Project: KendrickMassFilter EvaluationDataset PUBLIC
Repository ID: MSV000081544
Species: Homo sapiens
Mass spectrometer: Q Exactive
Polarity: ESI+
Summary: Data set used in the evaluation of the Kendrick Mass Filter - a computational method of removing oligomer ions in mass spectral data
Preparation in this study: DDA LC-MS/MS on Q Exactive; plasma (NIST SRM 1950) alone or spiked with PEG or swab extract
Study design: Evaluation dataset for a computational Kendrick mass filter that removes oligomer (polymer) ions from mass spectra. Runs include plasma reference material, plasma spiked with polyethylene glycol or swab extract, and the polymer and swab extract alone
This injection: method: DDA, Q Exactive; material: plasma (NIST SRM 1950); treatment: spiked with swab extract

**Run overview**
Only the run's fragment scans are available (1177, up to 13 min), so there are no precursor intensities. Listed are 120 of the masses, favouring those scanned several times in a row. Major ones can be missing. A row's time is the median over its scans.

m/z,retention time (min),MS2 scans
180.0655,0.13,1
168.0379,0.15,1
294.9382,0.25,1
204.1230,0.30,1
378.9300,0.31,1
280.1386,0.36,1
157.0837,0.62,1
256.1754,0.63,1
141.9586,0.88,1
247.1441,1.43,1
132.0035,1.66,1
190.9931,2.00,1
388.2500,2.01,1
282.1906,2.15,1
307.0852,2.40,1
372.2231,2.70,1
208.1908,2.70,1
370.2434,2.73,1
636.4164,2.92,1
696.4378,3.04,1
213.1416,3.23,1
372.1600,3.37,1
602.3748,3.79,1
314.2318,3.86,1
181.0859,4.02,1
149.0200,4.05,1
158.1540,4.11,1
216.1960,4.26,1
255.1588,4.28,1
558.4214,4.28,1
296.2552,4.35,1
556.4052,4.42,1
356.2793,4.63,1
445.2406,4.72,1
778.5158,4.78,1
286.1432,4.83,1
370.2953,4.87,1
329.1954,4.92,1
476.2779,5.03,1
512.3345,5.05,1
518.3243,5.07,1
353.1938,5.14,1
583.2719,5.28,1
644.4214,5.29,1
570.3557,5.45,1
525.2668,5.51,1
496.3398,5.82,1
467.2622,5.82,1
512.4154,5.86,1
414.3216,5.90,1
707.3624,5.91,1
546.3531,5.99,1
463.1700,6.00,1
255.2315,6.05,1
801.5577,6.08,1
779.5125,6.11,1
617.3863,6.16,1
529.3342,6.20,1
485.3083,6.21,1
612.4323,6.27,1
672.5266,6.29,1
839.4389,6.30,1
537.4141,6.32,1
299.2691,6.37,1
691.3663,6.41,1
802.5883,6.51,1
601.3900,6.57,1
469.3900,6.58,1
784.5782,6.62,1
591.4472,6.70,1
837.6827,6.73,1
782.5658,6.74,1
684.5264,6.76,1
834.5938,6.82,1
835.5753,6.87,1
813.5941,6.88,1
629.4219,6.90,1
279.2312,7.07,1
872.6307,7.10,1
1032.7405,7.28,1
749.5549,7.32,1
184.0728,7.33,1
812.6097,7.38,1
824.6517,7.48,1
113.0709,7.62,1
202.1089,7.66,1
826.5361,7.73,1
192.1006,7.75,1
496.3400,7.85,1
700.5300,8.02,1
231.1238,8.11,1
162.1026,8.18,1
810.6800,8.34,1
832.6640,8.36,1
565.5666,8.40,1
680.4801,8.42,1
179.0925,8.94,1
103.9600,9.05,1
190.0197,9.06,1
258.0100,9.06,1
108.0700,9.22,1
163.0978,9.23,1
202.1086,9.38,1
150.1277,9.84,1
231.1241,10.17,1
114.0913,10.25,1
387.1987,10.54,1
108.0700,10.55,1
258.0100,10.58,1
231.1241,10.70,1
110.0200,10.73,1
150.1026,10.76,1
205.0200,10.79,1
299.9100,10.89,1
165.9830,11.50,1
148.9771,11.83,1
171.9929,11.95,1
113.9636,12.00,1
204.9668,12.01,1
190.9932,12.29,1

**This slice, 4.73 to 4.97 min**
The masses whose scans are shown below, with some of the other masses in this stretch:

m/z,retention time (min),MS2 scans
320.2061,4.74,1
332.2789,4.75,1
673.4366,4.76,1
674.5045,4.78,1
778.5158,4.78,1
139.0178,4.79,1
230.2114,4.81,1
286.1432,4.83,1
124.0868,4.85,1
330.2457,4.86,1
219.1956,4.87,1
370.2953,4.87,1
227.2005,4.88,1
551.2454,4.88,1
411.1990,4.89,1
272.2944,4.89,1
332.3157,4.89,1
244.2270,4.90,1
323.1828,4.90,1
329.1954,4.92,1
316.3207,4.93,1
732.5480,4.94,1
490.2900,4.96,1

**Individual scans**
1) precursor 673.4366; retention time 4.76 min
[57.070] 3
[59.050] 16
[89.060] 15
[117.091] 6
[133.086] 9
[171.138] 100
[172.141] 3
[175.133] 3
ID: Tentatively CCCCCCCC(=O)OCCOCCOCCOCCOCCOCCOCCOCCOCCOCCOCCOCCO (C32H64O14, [M+H]+). (p = 0.67).
Candidates for C32H64O14 [M+H]+, with the chance of each: CCCCCCCC(=O)OCCOCCOCCOCCOCCOCCOCCOCCOCCOCCOCCOCCO, p=0.67; CCCCC(CC)C(=O)OCCOCCOCCOCCOCCOCCOCCOCCOCCOCCOCCOCCO, p=0.08; something else, p=0.25
Peak assignments: 59.050: C3H7O+; 89.060: C4H9O2+; 117.091: C6H13O2+; 133.086: C6H13O3+; 171.138: C10H19O2+

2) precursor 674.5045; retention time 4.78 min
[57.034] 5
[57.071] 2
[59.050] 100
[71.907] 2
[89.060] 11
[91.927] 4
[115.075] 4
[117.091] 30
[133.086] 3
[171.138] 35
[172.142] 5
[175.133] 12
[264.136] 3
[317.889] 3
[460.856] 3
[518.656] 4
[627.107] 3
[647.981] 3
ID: [M+NH4]+ of C33H68O12, probably PPG (11), CC(O)COC(C)COC(C)COC(C)COC(C)COC(C)COC(C)COC(C)COC(C)COC(C)COC(C)CO. (p = 0.85). Likely class: Organooxygen compounds.
Candidates for C33H68O12 [M+NH4]+, with the chance of each: PPG (11), CC(O)COC(C)COC(C)COC(C)COC(C)COC(C)COC(C)COC(C)COC(C)COC(C)COC(C)CO, p=0.85; something else, p=0.15
Peak assignments: 57.034: C3H5O+; 59.050: C3H7O+; 89.060: C4H9O2+ from *COC(C)CO; 117.091: C6H13O2+; 171.138: C10H19O2+; 175.133: C9H19O3+

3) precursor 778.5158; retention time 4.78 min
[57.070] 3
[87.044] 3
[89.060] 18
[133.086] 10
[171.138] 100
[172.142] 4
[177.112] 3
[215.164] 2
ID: [M+NH4]+ of C36H72O16, probably CCCCCCCC(=O)OCCOCCOCCOCCOCCOCCOCCOCCOCCOCCOCCOCCOCCOCCO. (p = 0.72). Likely class: Fatty Acyls.
Candidates for C36H72O16 [M+NH4]+, with the chance of each: CCCCCCCC(=O)OCCOCCOCCOCCOCCOCCOCCOCCOCCOCCOCCOCCOCCOCCO, p=0.72; CCCCC(CC)C(=O)OCCOCCOCCOCCOCCOCCOCCOCCOCCOCCOCCOCCOCCOCCO, p=0.04; something else, p=0.24
Peak assignments: 89.060: C4H9O2+ from *CCOCCO; 133.086: C6H13O3+ from *CCOCCOCCO; 171.138: C10H19O2+ from *CCOC(=O)CCCCCCC

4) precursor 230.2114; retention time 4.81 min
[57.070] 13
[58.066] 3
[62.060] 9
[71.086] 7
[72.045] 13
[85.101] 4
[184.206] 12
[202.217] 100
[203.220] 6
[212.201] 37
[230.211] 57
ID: Ion C13H28NO2+, likely [M+H]+ of C13H27NO2; structure open. (p = 0.96).
Peak assignments: 57.070: C4H9+; 62.060: C2H8NO+; 71.086: C5H11+; 72.045: C3H6NO+; 85.101: C6H13+; 184.206: C12H26N+; 202.217: C12H28NO+; 212.201: C13H26NO+; 230.211: C13H28NO2+ (precursor)

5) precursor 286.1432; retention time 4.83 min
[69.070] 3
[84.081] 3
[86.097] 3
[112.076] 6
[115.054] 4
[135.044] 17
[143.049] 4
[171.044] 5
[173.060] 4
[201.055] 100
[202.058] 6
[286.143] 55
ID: Putatively Piperine (C17H19NO3, [M+H]+): O=C(C=CC=Cc1ccc2c(c1)OCO2)N1CCCCC1.
Peak assignments: 84.081: C5H10N+ tetrahydropyridinium (piperidine type); 86.097: C5H12N+ from *N1CCCCC1; 112.076: C6H10NO+ from *C(=O)N1CCCCC1; 115.054: C9H7+; 135.044: C8H7O2+; 143.049: C10H7O+; 171.044: C11H7O2+; 173.060: C11H9O2+ from *C=CC=Cc1ccc2c(c1)OCO2; 201.055: C12H9O3+ from *C(=O)C=CC=Cc1ccc2c(c1)OCO2; 286.143: C17H20NO3+ (precursor)

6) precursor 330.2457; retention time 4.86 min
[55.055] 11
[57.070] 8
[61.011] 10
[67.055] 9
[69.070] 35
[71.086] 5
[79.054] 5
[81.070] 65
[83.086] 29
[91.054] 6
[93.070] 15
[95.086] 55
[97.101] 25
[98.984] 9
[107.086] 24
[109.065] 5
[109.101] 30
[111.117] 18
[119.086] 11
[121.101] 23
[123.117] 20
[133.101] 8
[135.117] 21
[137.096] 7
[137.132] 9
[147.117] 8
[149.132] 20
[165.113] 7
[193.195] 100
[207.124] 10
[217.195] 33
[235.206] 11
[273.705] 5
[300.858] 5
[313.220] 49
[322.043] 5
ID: The ion is best explained as C18H36NO2S+.
Peak assignments: 55.055: C4H7+; 57.070: C4H9+; 61.011: C2H5S+; 67.055: C5H7+; 69.070: C5H9+; 71.086: C5H11+; 79.054: C6H7+; 81.070: C6H9+; 83.086: C6H11+; 91.054: C7H7+; 93.070: C7H9+; 95.086: C7H11+; 97.101: C7H13+; 107.086: C8H11+; 109.065: C7H9O+; 109.101: C8H13+; 111.117: C8H15+; 119.086: C9H11+; 121.101: C9H13+; 123.117: C9H15+; 133.101: C10H13+; 135.117: C10H15+; 137.096: C9H13O+; 137.132: C10H17+; 147.117: C11H15+; 149.132: C11H17+; 193.195: C14H25+; 217.195: C16H25+; 235.206: C16H27O+; 313.220: C18H33O2S+

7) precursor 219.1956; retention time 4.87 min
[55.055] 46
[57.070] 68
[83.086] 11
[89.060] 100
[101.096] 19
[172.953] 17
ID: Tentatively 1-[2-(2-butoxyethoxy)ethoxy]butane, CCCCOCCOCCOCCCC (C12H26O3, [M+H]+). (p = 0.70).
Candidates for C12H26O3 [M+H]+, with the chance of each: 1-[2-(2-butoxyethoxy)ethoxy]butane, CCCCOCCOCCOCCCC, p=0.70; something else, p=0.30
Peak assignments: 55.055: C4H7+; 57.070: C4H9+; 83.086: C6H11+; 101.096: C6H13O+

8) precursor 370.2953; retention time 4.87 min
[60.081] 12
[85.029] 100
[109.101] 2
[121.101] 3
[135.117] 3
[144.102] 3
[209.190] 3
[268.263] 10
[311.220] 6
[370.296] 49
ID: acylcarnitine; CAR 14:1; C21H39NO4; [M+H]+.
Peak assignments: 60.081: C3H10N+; 85.029: C4H5O2+; 268.263: C17H34NO+; 370.296: C21H40NO4+ (precursor)

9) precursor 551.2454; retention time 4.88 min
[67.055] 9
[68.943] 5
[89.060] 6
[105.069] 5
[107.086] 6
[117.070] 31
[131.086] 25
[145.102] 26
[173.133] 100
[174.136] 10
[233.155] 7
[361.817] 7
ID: Low-mass fragments fit 173.133 C13H17+, 145.102 C11H13+, 131.086 C10H11+, 117.070 C9H9+, 107.086 C8H11+, 89.060 C4H9O2+, 67.055 C5H7+. Formula: undetermined. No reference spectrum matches.

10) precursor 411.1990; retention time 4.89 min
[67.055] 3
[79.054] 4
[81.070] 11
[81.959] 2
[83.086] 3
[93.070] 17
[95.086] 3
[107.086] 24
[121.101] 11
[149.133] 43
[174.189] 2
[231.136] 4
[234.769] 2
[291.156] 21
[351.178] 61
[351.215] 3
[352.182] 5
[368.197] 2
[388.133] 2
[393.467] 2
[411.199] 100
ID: Ion C19H32NaO8+, likely [M+Na]+ of C19H32O8; structure open. (p = 0.98).
Peak assignments: 67.055: C5H7+; 79.054: C6H7+; 81.070: C6H9+; 83.086: C6H11+; 93.070: C7H9+; 95.086: C7H11+; 107.086: C8H11+; 121.101: C9H13+; 149.133: C11H17+; 231.136: C13H20NaO2+; 291.156: C15H24NaO4+; 351.178: C17H28NaO6+; 411.199: C19H32NaO8+ (precursor)

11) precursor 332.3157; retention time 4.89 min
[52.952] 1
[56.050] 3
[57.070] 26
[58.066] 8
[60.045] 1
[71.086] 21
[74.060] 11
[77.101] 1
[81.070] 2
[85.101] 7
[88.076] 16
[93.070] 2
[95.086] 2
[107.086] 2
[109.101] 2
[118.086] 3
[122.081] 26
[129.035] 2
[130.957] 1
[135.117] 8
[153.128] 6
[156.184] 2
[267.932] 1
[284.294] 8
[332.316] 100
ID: Composition C19H42NO3+; not identified further. (p = 0.95).
Candidates for C19H42NO3 [M]+, with the chance of each: CCCCCCCCCCCCCCC[N+](O)(CCO)CCO (in silico), p=0.15; something else, p=0.85
Peak assignments: 56.050: C3H6N+; 57.070: C4H9+; 58.066: C3H8N+; 60.045: C2H6NO+; 71.086: C5H11+; 74.060: C3H8NO+; 81.070: C6H9+; 85.101: C6H13+; 88.076: C4H10NO+; 93.070: C7H9+; 95.086: C7H11+; 107.086: C8H11+; 109.101: C8H13+; 118.086: C5H12NO2+; 122.081: C4H12NO3+; 135.117: C10H15+; 153.128: C10H17O+; 284.294: C18H38NO+; 332.316: C19H42NO3+ (precursor)

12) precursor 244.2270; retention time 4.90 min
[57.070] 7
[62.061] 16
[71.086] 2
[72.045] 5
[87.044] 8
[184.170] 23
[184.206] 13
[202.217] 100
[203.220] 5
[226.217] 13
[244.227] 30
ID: Ion C14H30NO2+, likely [M+H]+ of C14H29NO2; structure open. (p = 0.98). Likely class: Carboxylic acids and derivatives.
Candidates for C14H29NO2 [M+H]+, with the chance of each: CCCCCCCCCCN(CCO)C(C)=O (in silico), p=0.21; something else, p=0.79
Peak assignments: 57.070: C4H9+; 62.061: C2H8NO+; 72.045: C3H6NO+; 87.044: C4H7O2+; 184.170: C11H22NO+; 184.206: C12H26N+; 202.217: C12H28NO+; 226.217: C14H28NO+; 244.227: C14H30NO2+ (precursor)

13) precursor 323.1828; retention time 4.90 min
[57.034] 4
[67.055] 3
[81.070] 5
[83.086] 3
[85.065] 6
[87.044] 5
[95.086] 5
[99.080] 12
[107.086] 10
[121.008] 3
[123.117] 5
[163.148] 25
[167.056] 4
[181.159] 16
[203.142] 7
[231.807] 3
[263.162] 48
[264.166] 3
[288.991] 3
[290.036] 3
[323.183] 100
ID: Ion C16H28NaO5+, likely [M+Na]+ of C16H28O5; structure open. (p = 0.75).
Peak assignments: 57.034: C3H5O+; 67.055: C5H7+; 81.070: C6H9+; 83.086: C6H11+; 85.065: C5H9O+; 87.044: C4H7O2+; 95.086: C7H11+; 99.080: C6H11O+; 107.086: C8H11+; 123.117: C9H15+; 163.148: C12H19+; 181.159: C12H21O+; 203.142: C12H20NaO+; 263.162: C14H24NaO3+; 323.183: C16H28NaO5+ (precursor)

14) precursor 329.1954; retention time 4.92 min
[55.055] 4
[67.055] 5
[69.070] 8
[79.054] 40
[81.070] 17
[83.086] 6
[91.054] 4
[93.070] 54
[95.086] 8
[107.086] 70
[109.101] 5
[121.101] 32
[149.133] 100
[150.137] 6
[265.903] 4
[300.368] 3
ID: Composition C17H29O6+; not identified further. (p = 0.97).
Peak assignments: 55.055: C4H7+; 67.055: C5H7+; 69.070: C5H9+; 79.054: C6H7+; 81.070: C6H9+; 83.086: C6H11+; 93.070: C7H9+; 95.086: C7H11+; 107.086: C8H11+; 109.101: C8H13+; 121.101: C9H13+; 149.133: C11H17+

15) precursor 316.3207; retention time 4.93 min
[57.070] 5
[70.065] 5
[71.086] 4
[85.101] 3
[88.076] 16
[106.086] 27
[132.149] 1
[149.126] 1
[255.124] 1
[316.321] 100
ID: Composition C19H42NO2+; not identified further. (p = 1.00).
Peak assignments: 57.070: C4H9+; 71.086: C5H11+; 85.101: C6H13+; 316.321: C19H42NO2+ (precursor)

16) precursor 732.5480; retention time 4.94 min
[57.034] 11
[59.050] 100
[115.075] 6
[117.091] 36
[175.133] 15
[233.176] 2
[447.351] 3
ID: C36H74O13, seen as [M+NH4]+; assigned to PPG (12), CC(O)COC(C)COC(C)COC(C)COC(C)COC(C)COC(C)COC(C)COC(C)COC(C)COC(C)COC(C)CO. (p = 0.95).
Candidates for C36H74O13 [M+NH4]+, with the chance of each: PPG (12), CC(O)COC(C)COC(C)COC(C)COC(C)COC(C)COC(C)COC(C)COC(C)COC(C)COC(C)COC(C)CO, p=0.95; something else, p=0.05
Peak assignments: 57.034: C3H5O+; 59.050: C3H7O+; 115.075: C6H11O2+; 117.091: C6H13O2+; 175.133: C9H19O3+

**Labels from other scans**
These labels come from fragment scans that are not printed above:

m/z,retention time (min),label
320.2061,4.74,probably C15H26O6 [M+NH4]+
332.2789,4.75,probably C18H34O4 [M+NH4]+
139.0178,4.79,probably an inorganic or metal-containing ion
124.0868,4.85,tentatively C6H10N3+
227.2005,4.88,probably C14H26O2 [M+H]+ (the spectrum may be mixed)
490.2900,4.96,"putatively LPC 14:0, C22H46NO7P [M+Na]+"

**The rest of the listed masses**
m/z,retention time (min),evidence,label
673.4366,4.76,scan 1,"tentatively CCCCCCCC(=O)OCCOCCOCCOCCOCCOCCOCCOCCOCCOCCOCCOCCO, C32H64O14 [M+H]+, usually a lab contaminant"
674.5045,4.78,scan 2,"likely PPG (11), C33H68O12 [M+NH4]+, usually a lab contaminant"
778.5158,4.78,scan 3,"likely CCCCCCCC(=O)OCCOCCOCCOCCOCCOCCOCCOCCOCCOCCOCCOCCOCCOCCO, C36H72O16 [M+NH4]+, usually a lab contaminant"
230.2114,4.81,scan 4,probably C13H27NO2 [M+H]+
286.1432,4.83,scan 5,"putatively Piperine, C17H19NO3 [M+H]+"
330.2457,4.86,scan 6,C18H36NO2S+
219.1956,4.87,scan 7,"tentatively 1-[2-(2-butoxyethoxy)ethoxy]butane, C12H26O3 [M+H]+, usually a lab contaminant"
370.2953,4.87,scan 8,"CAR 14:1, C21H39NO4 [M+H]+"
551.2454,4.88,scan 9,no label
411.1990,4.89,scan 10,probably C19H32O8 [M+Na]+
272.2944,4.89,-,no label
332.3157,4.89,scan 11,C19H42NO3+
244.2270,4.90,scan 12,probably C14H29NO2 [M+H]+
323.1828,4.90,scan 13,probably C16H28O5 [M+Na]+
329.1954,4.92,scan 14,C17H29O6+
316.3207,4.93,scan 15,C19H42NO2+
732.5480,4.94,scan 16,"PPG (12), C36H74O13 [M+NH4]+, usually a lab contaminant"